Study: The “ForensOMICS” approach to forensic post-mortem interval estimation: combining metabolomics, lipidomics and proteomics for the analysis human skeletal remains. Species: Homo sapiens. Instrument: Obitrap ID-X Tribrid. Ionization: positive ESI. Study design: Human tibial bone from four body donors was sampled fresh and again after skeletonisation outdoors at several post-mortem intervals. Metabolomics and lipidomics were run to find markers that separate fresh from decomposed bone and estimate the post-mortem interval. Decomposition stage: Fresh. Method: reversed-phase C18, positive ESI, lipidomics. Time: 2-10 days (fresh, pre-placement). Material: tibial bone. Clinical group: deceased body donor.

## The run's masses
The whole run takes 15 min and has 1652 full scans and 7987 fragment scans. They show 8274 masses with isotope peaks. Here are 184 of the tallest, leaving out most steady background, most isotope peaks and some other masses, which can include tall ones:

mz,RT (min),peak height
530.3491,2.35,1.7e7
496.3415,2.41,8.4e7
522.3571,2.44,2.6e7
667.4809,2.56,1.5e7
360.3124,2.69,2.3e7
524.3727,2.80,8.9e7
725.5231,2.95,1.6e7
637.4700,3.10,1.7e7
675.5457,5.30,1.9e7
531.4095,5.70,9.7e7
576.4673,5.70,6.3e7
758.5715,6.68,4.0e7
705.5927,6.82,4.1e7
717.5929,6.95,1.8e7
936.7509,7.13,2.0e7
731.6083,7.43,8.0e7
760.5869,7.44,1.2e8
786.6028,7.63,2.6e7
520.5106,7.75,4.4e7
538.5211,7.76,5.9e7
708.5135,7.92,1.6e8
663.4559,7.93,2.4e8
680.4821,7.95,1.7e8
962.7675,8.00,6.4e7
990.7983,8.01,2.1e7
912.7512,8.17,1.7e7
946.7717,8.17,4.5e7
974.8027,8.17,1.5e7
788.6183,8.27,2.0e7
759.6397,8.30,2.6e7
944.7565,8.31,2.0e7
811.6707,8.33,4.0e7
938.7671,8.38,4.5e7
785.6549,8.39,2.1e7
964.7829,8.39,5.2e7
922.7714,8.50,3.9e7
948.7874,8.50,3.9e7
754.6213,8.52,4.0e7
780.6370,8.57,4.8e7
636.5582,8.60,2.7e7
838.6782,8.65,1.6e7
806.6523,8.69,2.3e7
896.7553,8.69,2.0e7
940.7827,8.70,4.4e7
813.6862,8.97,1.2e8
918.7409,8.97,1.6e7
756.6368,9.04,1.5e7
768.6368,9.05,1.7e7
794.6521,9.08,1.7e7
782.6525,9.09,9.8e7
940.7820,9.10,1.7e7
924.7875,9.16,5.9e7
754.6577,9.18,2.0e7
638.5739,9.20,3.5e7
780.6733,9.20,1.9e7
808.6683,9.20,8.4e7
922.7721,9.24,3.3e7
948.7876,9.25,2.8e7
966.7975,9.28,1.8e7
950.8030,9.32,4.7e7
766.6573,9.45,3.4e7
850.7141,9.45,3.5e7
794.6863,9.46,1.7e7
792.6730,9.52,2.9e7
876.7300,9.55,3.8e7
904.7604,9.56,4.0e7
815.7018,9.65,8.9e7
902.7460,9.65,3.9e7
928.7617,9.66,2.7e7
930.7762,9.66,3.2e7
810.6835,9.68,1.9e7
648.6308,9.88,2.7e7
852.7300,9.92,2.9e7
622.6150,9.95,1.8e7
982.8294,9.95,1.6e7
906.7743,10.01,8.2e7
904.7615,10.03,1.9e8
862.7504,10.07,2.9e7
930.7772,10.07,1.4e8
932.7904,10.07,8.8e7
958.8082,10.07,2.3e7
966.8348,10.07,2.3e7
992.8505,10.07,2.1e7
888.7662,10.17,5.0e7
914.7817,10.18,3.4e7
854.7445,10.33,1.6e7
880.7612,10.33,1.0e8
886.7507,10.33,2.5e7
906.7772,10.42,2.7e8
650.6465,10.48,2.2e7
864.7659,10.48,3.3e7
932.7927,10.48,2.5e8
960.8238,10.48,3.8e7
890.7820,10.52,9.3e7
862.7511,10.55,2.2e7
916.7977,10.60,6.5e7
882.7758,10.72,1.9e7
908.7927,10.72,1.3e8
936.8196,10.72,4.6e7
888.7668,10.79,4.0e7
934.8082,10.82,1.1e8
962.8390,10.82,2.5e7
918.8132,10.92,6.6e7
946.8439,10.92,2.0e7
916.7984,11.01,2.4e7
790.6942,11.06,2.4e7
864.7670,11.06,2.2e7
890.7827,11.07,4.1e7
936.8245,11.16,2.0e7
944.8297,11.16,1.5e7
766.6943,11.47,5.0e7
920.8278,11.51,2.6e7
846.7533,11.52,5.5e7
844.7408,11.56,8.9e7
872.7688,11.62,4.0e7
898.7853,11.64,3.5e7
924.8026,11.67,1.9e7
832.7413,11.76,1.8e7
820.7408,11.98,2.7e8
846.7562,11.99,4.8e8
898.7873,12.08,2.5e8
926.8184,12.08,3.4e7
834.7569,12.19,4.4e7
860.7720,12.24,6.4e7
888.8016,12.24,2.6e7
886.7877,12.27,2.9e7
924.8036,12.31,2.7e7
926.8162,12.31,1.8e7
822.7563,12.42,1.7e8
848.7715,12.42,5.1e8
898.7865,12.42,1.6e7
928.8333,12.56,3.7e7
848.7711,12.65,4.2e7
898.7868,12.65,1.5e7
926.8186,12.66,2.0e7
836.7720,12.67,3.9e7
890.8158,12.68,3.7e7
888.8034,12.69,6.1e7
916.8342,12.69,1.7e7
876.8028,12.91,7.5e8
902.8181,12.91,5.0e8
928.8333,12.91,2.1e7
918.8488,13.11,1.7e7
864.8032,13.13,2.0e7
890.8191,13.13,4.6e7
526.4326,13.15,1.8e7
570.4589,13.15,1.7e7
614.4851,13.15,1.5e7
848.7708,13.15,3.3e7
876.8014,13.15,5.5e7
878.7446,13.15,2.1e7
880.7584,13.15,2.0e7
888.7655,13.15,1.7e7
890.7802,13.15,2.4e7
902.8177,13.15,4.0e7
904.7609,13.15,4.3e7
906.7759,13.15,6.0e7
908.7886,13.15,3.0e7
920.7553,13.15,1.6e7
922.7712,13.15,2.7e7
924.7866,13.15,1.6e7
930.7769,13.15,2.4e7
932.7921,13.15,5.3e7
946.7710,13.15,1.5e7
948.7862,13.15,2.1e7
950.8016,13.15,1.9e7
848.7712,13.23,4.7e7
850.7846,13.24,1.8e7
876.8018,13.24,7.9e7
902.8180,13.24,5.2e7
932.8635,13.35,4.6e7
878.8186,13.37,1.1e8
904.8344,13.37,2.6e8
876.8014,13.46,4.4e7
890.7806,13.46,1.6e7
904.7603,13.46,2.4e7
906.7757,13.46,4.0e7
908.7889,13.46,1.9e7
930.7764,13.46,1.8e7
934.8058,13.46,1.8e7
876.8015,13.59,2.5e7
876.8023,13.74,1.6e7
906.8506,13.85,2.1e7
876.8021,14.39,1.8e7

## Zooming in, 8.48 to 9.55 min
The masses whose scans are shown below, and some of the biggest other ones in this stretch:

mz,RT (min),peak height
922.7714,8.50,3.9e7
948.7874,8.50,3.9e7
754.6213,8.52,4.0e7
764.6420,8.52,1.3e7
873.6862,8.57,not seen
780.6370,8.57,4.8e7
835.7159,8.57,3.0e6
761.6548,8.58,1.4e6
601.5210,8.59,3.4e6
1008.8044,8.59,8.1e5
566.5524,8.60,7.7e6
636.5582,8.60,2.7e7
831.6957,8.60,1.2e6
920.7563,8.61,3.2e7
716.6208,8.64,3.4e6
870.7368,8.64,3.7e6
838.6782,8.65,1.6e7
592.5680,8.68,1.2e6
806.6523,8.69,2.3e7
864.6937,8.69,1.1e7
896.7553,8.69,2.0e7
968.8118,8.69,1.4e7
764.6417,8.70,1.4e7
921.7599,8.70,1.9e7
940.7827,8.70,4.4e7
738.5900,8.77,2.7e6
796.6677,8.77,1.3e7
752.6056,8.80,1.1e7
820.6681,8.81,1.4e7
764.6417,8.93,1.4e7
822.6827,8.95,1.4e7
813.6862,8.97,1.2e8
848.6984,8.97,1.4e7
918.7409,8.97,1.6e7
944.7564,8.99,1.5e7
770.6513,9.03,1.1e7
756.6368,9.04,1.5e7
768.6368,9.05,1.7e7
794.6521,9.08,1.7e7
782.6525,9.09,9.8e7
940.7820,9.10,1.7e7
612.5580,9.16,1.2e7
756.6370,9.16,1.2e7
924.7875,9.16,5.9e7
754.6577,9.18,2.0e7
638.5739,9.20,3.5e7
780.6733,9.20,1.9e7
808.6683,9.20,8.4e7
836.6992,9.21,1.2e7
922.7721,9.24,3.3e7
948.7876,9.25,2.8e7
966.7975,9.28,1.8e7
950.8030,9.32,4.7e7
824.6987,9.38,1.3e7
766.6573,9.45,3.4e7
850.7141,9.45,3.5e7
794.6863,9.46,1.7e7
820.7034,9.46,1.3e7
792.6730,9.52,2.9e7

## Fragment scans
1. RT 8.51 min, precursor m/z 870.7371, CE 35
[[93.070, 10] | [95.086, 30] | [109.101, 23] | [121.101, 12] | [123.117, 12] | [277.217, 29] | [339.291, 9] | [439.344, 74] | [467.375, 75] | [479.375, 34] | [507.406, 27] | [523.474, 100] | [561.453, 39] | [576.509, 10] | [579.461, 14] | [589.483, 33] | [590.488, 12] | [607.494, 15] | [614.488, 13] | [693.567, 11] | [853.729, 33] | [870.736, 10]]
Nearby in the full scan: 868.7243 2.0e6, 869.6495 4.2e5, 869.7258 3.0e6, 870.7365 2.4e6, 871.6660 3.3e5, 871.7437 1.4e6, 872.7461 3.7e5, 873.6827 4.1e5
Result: Fragments with one fitting formula: 123.117 C9H15+, 109.101 C8H13+, 95.086 C7H11+, 93.070 C7H9+. No confident formula. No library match.

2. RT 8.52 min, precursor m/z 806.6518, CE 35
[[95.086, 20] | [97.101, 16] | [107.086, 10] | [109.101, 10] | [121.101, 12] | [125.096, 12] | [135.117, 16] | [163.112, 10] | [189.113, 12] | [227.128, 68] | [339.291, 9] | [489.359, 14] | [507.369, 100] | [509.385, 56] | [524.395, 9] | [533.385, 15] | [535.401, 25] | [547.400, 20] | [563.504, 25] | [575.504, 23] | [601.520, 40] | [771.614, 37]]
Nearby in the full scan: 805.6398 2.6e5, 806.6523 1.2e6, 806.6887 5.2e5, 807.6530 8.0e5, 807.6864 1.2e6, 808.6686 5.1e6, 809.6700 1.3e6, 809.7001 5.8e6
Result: Tentative composition C48H88NO8+.
Peak formulas, by exact mass:
- m/z 95.086 C7H11+
- m/z 97.101 C7H13+
- m/z 107.086 C8H11+
- m/z 109.101 C8H13+
- m/z 125.096 C8H13O+
- m/z 163.112 C11H15O+
- m/z 189.113 C9H17O4+
- m/z 227.128 C12H19O4+
- m/z 339.291 C21H39O3+
- m/z 489.359 C30H49O5+
- m/z 507.369 C30H51O6+
- m/z 509.385 C30H53O6+
- m/z 524.395 C30H54NO6+
- m/z 533.385 C32H53O6+
- m/z 535.401 C32H55O6+
- m/z 547.400 C33H55O6+
- m/z 563.504 C36H67O4+
- m/z 575.504 C37H67O4+
- m/z 601.520 C39H69O4+
- m/z 771.614 C48H83O7+

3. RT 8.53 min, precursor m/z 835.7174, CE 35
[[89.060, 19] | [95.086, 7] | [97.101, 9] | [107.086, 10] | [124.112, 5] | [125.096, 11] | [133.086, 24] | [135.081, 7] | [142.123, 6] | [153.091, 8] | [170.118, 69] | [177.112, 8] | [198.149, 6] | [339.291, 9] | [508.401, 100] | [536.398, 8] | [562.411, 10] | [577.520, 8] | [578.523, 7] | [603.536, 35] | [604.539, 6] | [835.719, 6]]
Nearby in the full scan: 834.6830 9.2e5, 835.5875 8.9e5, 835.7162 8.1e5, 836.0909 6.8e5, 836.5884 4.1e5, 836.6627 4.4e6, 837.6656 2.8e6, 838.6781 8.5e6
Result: Tentative composition C50H95N2O7+. Confidence 0.55. The spectrum may be mixed.
Peak formulas, by exact mass:
- m/z 95.086 C7H11+
- m/z 97.101 C7H13+
- m/z 107.086 C8H11+
- m/z 124.112 C8H14N+
- m/z 125.096 C8H13O+
- m/z 135.081 C9H11O+
- m/z 142.123 C8H16NO+
- m/z 153.091 C9H13O2+
- m/z 170.118 C9H16NO2+
- m/z 198.149 C11H20NO2+
- m/z 339.291 C21H39O3+
- m/z 508.401 C30H54NO5+
- m/z 577.520 C37H69O4+
- m/z 603.536 C39H71O4+
- m/z 835.719 precursor

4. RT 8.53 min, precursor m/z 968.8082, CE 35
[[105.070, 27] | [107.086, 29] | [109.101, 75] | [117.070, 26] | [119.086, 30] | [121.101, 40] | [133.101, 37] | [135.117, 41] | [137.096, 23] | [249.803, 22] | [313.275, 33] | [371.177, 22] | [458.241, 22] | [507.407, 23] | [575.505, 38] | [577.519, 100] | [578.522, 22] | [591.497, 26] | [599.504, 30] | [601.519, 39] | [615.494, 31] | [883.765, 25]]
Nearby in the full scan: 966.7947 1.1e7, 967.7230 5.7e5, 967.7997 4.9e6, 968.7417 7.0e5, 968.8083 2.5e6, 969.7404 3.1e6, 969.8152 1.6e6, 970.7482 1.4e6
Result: Fragments with one fitting formula: 137.096 C9H13O+, 133.101 C10H13+, 119.086 C9H11+, 117.070 C9H9+, 109.101 C8H13+, 107.086 C8H11+, 105.070 C8H9+. No confident formula. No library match.

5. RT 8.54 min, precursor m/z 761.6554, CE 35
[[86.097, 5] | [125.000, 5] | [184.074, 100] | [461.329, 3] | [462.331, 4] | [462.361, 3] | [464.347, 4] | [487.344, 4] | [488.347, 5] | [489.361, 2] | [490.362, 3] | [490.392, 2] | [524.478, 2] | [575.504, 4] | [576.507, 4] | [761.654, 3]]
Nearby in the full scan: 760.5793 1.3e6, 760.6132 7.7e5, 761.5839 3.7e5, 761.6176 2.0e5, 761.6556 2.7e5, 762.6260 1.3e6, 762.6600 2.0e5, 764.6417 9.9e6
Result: C43H90N2O6P+; most likely C43H89N2O6P as [M+H]+. No structure assigned. Confidence 0.91. Likely class: Sphingolipids.
Peak formulas, by exact mass:
- m/z 86.097 C5H12N+
- m/z 125.000 C2H6O4P+
- m/z 184.074 C5H15NO4P+
- m/z 761.654 precursor

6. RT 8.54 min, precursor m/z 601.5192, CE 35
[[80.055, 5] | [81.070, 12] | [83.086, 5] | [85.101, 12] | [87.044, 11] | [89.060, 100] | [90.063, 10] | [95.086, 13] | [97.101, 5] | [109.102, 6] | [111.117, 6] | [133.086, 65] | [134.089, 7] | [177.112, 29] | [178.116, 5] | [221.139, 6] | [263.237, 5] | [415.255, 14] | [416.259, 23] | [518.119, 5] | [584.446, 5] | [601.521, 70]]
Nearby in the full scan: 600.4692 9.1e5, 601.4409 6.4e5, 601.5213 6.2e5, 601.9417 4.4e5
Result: Tentative composition C39H69O4+. This ion alone may not settle the call. Confidence 0.74. The spectrum may be mixed.
Peak formulas, by exact mass:
- m/z 81.070 C6H9+
- m/z 83.086 C6H11+
- m/z 85.101 C6H13+
- m/z 87.044 C4H7O2+
- m/z 95.086 C7H11+
- m/z 97.101 C7H13+
- m/z 109.102 C8H13+
- m/z 111.117 C8H15+
- m/z 263.237 C18H31O+
- m/z 601.521 precursor

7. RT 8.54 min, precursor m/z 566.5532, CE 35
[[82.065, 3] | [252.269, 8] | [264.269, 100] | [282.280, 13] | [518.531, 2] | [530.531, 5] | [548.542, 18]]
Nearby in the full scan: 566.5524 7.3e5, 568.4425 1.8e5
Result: Lipid: Cer 18:1;O2/18:0 (C36H71NO3, [M+H]+). Double-bond positions are not determined.
Peak formulas, by exact mass:
- m/z 252.269 C17H34N+
- m/z 264.269 C18H34N+
- m/z 282.280 C18H36NO+
- m/z 530.531 C36H68NO+
- m/z 548.542 C36H70NO2+

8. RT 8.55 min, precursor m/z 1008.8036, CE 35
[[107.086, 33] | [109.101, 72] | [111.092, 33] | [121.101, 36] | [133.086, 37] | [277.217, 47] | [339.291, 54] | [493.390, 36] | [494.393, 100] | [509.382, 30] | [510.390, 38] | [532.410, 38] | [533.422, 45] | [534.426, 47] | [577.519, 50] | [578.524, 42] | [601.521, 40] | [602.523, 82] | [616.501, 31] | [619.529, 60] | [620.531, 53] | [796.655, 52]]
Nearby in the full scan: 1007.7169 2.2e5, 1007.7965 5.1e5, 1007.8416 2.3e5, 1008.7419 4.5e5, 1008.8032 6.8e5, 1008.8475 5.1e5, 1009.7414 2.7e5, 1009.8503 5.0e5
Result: Fragments with one fitting formula: 133.086 C6H13O3+, 111.092 C6H11N2+, 109.101 C8H13+, 107.086 C8H11+. Possible markers: 133.086 (polyethylene glycol unit). No confident formula. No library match. The spectrum may be mixed.

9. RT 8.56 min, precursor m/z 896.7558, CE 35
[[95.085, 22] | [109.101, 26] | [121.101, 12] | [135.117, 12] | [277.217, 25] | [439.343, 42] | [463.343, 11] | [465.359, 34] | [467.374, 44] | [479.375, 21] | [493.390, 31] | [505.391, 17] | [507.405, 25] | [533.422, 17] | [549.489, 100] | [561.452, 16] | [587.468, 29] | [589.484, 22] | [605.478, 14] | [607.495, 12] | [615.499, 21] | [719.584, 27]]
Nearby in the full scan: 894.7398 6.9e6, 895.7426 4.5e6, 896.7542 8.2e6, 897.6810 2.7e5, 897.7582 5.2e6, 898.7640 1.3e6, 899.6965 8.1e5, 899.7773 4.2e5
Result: Fragments with one fitting formula: 109.101 C8H13+, 95.085 C7H11+. No confident formula. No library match.

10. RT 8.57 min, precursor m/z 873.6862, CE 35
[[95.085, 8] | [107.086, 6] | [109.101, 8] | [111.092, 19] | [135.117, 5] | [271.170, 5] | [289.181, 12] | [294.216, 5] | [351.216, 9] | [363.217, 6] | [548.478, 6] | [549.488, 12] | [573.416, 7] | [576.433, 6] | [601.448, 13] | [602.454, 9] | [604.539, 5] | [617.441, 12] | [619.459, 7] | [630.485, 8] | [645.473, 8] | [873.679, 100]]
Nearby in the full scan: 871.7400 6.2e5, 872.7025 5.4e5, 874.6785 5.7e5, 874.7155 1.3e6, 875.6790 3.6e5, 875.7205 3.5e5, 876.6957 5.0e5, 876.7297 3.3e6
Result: Fragments with one fitting formula: 111.092 C6H11N2+, 109.101 C8H13+, 107.086 C8H11+, 95.085 C7H11+. No confident formula. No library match.

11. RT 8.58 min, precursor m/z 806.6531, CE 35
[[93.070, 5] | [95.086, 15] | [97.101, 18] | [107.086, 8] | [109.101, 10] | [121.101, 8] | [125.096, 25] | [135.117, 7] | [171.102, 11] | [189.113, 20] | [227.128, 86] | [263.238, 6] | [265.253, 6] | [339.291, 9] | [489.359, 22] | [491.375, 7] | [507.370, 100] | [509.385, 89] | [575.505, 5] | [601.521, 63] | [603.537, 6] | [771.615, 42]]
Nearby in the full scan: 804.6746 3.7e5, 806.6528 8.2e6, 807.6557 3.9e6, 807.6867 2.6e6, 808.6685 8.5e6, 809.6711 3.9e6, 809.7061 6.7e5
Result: Tentative composition C48H88NO8+.
Peak formulas, by exact mass:
- m/z 93.070 C7H9+
- m/z 95.086 C7H11+
- m/z 97.101 C7H13+
- m/z 107.086 C8H11+
- m/z 109.101 C8H13+
- m/z 125.096 C8H13O+
- m/z 171.102 C9H15O3+
- m/z 189.113 C9H17O4+
- m/z 227.128 C12H19O4+
- m/z 263.238 C18H31O+
- m/z 265.253 C18H33O+
- m/z 339.291 C21H39O3+
- m/z 489.359 C30H49O5+
- m/z 491.375 C30H51O5+
- m/z 507.370 C30H51O6+
- m/z 509.385 C30H53O6+
- m/z 575.505 C37H67O4+
- m/z 601.521 C39H69O4+
- m/z 603.537 C39H71O4+
- m/z 771.615 C48H83O7+

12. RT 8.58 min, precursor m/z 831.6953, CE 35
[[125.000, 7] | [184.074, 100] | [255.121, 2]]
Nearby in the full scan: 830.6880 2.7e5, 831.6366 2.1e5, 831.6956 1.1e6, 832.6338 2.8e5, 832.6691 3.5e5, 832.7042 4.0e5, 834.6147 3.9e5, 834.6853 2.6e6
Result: C47H96N2O7P+; most likely C47H95N2O7P as [M+H]+. No structure assigned. A better scan would help confirm this. Confidence 0.77.
Peak formulas, by exact mass:
- m/z 125.000 C2H6O4P+
- m/z 184.074 C5H15NO4P+

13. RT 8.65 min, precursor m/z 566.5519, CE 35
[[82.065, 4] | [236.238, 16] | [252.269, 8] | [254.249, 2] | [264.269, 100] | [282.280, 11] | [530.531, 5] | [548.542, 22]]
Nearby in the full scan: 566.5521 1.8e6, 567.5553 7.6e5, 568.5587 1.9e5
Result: ceramide; Cer 18:1;O2/18:0; C36H71NO3; [M+H]+.
Peak formulas, by exact mass:
- m/z 236.238 C16H30N+
- m/z 252.269 C17H34N+
- m/z 264.269 C18H34N+
- m/z 282.280 C18H36NO+
- m/z 530.531 C36H68NO+
- m/z 548.542 C36H70NO2+

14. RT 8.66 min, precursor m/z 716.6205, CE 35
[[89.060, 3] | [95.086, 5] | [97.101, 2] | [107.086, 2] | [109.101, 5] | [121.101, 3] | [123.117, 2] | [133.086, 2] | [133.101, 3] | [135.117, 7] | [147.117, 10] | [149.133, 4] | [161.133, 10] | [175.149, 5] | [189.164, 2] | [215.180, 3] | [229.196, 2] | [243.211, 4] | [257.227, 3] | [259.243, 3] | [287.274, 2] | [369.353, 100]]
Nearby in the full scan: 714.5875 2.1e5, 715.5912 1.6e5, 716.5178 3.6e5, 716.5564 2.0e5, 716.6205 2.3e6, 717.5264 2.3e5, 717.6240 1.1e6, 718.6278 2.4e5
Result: Formula only (level 4): C45H78O5, [M+NH4]+.
Peak formulas, by exact mass:
- m/z 95.086 C7H11+
- m/z 109.101 C8H13+
- m/z 147.117 C11H15+
- m/z 149.133 C11H17+
- m/z 161.133 C12H17+
- m/z 175.149 C13H19+
- m/z 369.353 C27H45+

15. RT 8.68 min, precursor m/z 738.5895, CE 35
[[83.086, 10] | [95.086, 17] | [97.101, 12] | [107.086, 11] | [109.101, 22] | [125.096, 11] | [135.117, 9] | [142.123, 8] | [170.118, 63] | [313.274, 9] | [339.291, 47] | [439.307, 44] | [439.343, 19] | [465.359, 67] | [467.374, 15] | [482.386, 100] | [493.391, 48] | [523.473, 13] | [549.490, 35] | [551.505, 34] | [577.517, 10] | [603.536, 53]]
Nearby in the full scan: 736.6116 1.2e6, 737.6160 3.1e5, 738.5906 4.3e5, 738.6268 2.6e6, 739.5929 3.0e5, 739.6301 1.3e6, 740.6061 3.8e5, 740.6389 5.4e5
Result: The ion is C43H80NO8+. Confidence 0.92.
Peak formulas, by exact mass:
- m/z 83.086 C6H11+
- m/z 95.086 C7H11+
- m/z 97.101 C7H13+
- m/z 107.086 C8H11+
- m/z 109.101 C8H13+
- m/z 125.096 C8H13O+
- m/z 170.118 C9H16NO2+
- m/z 313.274 C19H37O3+
- m/z 339.291 C21H39O3+
- m/z 439.307 C25H43O6+
- m/z 439.343 C26H47O5+
- m/z 465.359 C28H49O5+
- m/z 467.374 C28H51O5+
- m/z 482.386 C28H52NO5+
- m/z 493.391 C30H53O5+
- m/z 523.473 C33H63O4+
- m/z 549.490 C35H65O4+
- m/z 551.505 C35H67O4+
- m/z 603.536 C39H71O4+

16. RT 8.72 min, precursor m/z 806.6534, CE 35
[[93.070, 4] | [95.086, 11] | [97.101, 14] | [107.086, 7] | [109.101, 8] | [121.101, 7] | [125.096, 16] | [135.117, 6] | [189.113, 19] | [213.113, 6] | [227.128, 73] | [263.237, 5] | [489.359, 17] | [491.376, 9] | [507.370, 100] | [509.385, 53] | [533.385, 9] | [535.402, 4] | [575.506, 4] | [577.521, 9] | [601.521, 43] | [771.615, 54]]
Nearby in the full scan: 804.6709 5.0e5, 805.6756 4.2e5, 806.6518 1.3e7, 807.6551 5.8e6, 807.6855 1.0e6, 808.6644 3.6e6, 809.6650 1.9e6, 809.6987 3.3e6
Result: Tentative composition C48H88NO8+.
Peak formulas, by exact mass:
- m/z 95.086 C7H11+
- m/z 97.101 C7H13+
- m/z 107.086 C8H11+
- m/z 109.101 C8H13+
- m/z 125.096 C8H13O+
- m/z 189.113 C9H17O4+
- m/z 213.113 C11H17O4+
- m/z 227.128 C12H19O4+
- m/z 263.237 C18H31O+
- m/z 489.359 C30H49O5+
- m/z 507.370 C30H51O6+
- m/z 509.385 C30H53O6+
- m/z 533.385 C32H53O6+
- m/z 575.506 C37H67O4+
- m/z 577.521 C37H69O4+
- m/z 601.521 C39H69O4+
- m/z 771.615 C48H83O7+

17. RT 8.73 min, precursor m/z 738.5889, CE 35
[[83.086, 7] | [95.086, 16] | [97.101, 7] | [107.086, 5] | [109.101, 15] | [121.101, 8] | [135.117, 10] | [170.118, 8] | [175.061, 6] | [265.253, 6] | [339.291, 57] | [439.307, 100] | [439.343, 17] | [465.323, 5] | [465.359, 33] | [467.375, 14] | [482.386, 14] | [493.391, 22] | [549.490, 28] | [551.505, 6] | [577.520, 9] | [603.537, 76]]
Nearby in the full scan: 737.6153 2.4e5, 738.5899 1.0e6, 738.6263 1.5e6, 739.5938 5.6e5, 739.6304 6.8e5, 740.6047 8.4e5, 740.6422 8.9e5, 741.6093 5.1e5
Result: Tentative composition C43H80NO8+.
Peak formulas, by exact mass:
- m/z 83.086 C6H11+
- m/z 95.086 C7H11+
- m/z 97.101 C7H13+
- m/z 107.086 C8H11+
- m/z 109.101 C8H13+
- m/z 170.118 C9H16NO2+
- m/z 175.061 C7H11O5+
- m/z 265.253 C18H33O+
- m/z 339.291 C21H39O3+
- m/z 439.307 C25H43O6+
- m/z 439.343 C26H47O5+
- m/z 465.323 C27H45O6+
- m/z 465.359 C28H49O5+
- m/z 467.375 C28H51O5+
- m/z 482.386 C28H52NO5+
- m/z 493.391 C30H53O5+
- m/z 549.490 C35H65O4+
- m/z 551.505 C35H67O4+
- m/z 577.520 C37H69O4+
- m/z 603.537 C39H71O4+

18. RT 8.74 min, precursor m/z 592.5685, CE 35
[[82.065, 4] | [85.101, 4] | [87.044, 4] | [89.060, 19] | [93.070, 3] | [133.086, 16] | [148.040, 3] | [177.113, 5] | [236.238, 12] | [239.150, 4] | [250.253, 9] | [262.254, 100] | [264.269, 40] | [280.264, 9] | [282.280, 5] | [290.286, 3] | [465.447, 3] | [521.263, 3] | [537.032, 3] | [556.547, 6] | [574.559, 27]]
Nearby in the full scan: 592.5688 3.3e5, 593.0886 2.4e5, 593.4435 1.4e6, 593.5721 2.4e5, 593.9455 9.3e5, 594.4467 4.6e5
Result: [M+H]+ of Cer 38:2;O2, C38H73NO3 (rule-based lipid annotation).
Peak formulas, by exact mass:
- m/z 82.065 C5H8N+
- m/z 236.238 C16H30N+
- m/z 250.253 C17H32N+
- m/z 262.254 C18H32N+
- m/z 264.269 C18H34N+
- m/z 280.264 C18H34NO+
- m/z 282.280 C18H36NO+
- m/z 556.547 C38H70NO+
- m/z 574.559 C38H72NO2+

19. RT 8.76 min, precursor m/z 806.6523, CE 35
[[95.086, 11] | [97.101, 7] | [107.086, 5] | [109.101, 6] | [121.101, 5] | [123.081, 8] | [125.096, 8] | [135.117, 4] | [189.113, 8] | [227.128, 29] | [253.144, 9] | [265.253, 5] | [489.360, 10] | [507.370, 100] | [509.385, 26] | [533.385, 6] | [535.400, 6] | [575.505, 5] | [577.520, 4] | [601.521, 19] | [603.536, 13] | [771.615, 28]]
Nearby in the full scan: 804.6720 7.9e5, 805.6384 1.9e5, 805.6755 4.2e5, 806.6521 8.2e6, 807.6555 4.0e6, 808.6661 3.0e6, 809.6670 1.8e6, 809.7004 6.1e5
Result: Tentative composition C48H88NO8+.
Peak formulas, by exact mass:
- m/z 95.086 C7H11+
- m/z 97.101 C7H13+
- m/z 107.086 C8H11+
- m/z 109.101 C8H13+
- m/z 123.081 C8H11O+
- m/z 125.096 C8H13O+
- m/z 189.113 C9H17O4+
- m/z 227.128 C12H19O4+
- m/z 253.144 C14H21O4+
- m/z 265.253 C18H33O+
- m/z 489.360 C30H49O5+
- m/z 507.370 C30H51O6+
- m/z 509.385 C30H53O6+
- m/z 533.385 C32H53O6+
- m/z 535.400 C32H55O6+
- m/z 575.505 C37H67O4+
- m/z 601.521 C39H69O4+
- m/z 603.536 C39H71O4+
- m/z 771.615 C48H83O7+

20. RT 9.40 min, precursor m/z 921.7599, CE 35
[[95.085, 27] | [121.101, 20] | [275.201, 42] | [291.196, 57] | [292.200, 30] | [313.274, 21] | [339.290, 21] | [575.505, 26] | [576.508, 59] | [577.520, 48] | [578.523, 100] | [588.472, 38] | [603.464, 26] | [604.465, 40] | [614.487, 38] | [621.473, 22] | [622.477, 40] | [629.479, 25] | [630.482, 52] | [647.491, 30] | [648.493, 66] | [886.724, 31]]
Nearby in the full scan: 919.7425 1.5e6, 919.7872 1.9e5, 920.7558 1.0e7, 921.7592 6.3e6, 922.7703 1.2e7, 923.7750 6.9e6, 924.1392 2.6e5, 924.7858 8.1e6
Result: Tentative composition C55H102NO9+. What was isolated is the M+1 isotope of that ion. Confidence 0.85.

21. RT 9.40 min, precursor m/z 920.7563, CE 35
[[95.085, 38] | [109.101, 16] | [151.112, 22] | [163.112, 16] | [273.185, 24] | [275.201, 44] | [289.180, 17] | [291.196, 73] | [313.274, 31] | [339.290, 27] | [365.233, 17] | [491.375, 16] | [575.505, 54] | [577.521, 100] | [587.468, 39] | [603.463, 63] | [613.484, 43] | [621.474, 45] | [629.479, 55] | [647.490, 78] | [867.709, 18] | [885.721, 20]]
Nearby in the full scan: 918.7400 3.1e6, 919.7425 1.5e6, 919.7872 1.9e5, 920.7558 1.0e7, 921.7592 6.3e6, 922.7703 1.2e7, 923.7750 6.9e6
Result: C55H102NO9+; most likely C55H98O9 as [M+NH4]+. No structure assigned. Confidence 0.86. Likely class: Glycerolipids.
Peak formulas, by exact mass:
- m/z 95.085 C7H11+
- m/z 109.101 C8H13+
- m/z 151.112 C10H15O+
- m/z 163.112 C11H15O+
- m/z 273.185 C18H25O2+
- m/z 275.201 C18H27O2+
- m/z 289.180 C18H25O3+
- m/z 291.196 C18H27O3+
- m/z 313.274 C19H37O3+
- m/z 339.290 C21H39O3+
- m/z 365.233 C21H33O5+
- m/z 491.375 C30H51O5+
- m/z 575.505 C37H67O4+
- m/z 577.521 C37H69O4+
- m/z 587.468 C37H63O5+
- m/z 603.463 C37H63O6+
- m/z 621.474 C37H65O7+
- m/z 647.490 C39H67O7+
- m/z 867.709 C55H95O7+
- m/z 885.721 C55H97O8+

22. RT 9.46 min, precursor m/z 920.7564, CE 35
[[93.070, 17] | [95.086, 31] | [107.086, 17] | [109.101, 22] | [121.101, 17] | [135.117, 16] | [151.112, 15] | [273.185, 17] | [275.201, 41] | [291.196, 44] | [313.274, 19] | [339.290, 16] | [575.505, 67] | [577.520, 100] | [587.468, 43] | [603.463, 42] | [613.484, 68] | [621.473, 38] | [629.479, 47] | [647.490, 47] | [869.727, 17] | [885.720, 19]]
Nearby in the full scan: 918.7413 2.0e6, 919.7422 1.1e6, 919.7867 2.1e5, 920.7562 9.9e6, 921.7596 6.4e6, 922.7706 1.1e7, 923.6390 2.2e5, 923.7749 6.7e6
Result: C55H102NO9+; most likely C55H98O9 as [M+NH4]+. No structure assigned. Confidence 0.85. Likely class: Glycerolipids.
Peak formulas, by exact mass:
- m/z 93.070 C7H9+
- m/z 95.086 C7H11+
- m/z 107.086 C8H11+
- m/z 109.101 C8H13+
- m/z 151.112 C10H15O+
- m/z 273.185 C18H25O2+
- m/z 275.201 C18H27O2+
- m/z 291.196 C18H27O3+
- m/z 313.274 C19H37O3+
- m/z 339.290 C21H39O3+
- m/z 575.505 C37H67O4+
- m/z 577.520 C37H69O4+
- m/z 587.468 C37H63O5+
- m/z 603.463 C37H63O6+
- m/z 621.473 C37H65O7+
- m/z 647.490 C39H67O7+
- m/z 885.720 C55H97O8+

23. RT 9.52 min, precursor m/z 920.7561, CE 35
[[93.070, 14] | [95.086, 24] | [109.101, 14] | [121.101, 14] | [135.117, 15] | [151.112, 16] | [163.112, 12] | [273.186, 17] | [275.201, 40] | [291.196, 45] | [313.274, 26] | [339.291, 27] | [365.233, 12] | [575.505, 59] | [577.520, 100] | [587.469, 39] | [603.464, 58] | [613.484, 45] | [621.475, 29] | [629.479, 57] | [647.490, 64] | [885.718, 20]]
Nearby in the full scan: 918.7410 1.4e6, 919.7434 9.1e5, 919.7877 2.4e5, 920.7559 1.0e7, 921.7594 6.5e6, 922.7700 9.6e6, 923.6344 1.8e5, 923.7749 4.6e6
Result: C55H102NO9+; most likely C55H98O9 as [M+NH4]+. No structure assigned. Confidence 0.86. Likely class: Glycerolipids.
Peak formulas, by exact mass:
- m/z 93.070 C7H9+
- m/z 95.086 C7H11+
- m/z 109.101 C8H13+
- m/z 151.112 C10H15O+
- m/z 163.112 C11H15O+
- m/z 273.186 C18H25O2+
- m/z 275.201 C18H27O2+
- m/z 291.196 C18H27O3+
- m/z 313.274 C19H37O3+
- m/z 339.291 C21H39O3+
- m/z 365.233 C21H33O5+
- m/z 575.505 C37H67O4+
- m/z 577.520 C37H69O4+
- m/z 587.469 C37H63O5+
- m/z 603.464 C37H63O6+
- m/z 621.475 C37H65O7+
- m/z 647.490 C39H67O7+
- m/z 885.718 C55H97O8+

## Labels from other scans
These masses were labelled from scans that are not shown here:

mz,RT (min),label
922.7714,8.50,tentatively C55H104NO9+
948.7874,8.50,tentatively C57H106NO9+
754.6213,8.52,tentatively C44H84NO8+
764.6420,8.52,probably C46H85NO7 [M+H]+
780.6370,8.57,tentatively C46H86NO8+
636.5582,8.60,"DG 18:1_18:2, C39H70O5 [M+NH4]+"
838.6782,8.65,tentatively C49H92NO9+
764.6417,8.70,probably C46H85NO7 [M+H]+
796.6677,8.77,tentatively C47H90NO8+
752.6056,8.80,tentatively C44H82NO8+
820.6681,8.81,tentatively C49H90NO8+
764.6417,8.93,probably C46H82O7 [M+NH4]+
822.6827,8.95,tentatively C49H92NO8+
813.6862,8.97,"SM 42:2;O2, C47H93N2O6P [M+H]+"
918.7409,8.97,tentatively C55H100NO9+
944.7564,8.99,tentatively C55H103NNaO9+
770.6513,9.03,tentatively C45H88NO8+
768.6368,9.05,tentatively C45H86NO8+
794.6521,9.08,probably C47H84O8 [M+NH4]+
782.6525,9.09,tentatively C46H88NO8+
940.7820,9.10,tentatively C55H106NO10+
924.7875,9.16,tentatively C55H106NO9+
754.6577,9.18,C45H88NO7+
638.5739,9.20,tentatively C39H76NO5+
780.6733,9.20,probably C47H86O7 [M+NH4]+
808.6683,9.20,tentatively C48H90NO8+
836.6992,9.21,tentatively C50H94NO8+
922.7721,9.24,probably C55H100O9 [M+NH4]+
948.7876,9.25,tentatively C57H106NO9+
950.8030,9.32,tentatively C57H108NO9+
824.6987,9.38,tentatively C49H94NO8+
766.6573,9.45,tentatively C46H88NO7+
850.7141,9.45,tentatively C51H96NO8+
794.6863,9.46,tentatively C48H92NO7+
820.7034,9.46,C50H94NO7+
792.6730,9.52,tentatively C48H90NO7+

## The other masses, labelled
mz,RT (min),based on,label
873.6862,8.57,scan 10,not assigned
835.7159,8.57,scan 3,tentatively C50H95N2O7+ (the spectrum may be mixed)
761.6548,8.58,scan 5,probably C43H89N2O6P [M+H]+
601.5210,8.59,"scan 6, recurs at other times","tentatively C39H69O4+ (the spectrum may be mixed) (perhaps background, or a peak's tail)"
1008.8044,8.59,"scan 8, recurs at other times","not assigned (perhaps background, or a peak's tail)"
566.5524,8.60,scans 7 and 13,"Cer 18:1;O2/18:0, C36H71NO3 [M+H]+"
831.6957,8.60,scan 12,probably C47H95N2O7P [M+H]+
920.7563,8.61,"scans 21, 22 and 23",probably C55H98O9 [M+NH4]+
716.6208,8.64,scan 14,probably C45H78O5 [M+NH4]+
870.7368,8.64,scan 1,not assigned
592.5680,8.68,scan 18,"Cer 38:2;O2, C38H73NO3 [M+H]+"
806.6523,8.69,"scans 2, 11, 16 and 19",tentatively C48H88NO8+
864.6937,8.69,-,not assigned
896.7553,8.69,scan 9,not assigned
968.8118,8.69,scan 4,not assigned
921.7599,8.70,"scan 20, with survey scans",probably an isotope peak of 920.7563
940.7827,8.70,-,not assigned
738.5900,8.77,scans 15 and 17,C43H80NO8+
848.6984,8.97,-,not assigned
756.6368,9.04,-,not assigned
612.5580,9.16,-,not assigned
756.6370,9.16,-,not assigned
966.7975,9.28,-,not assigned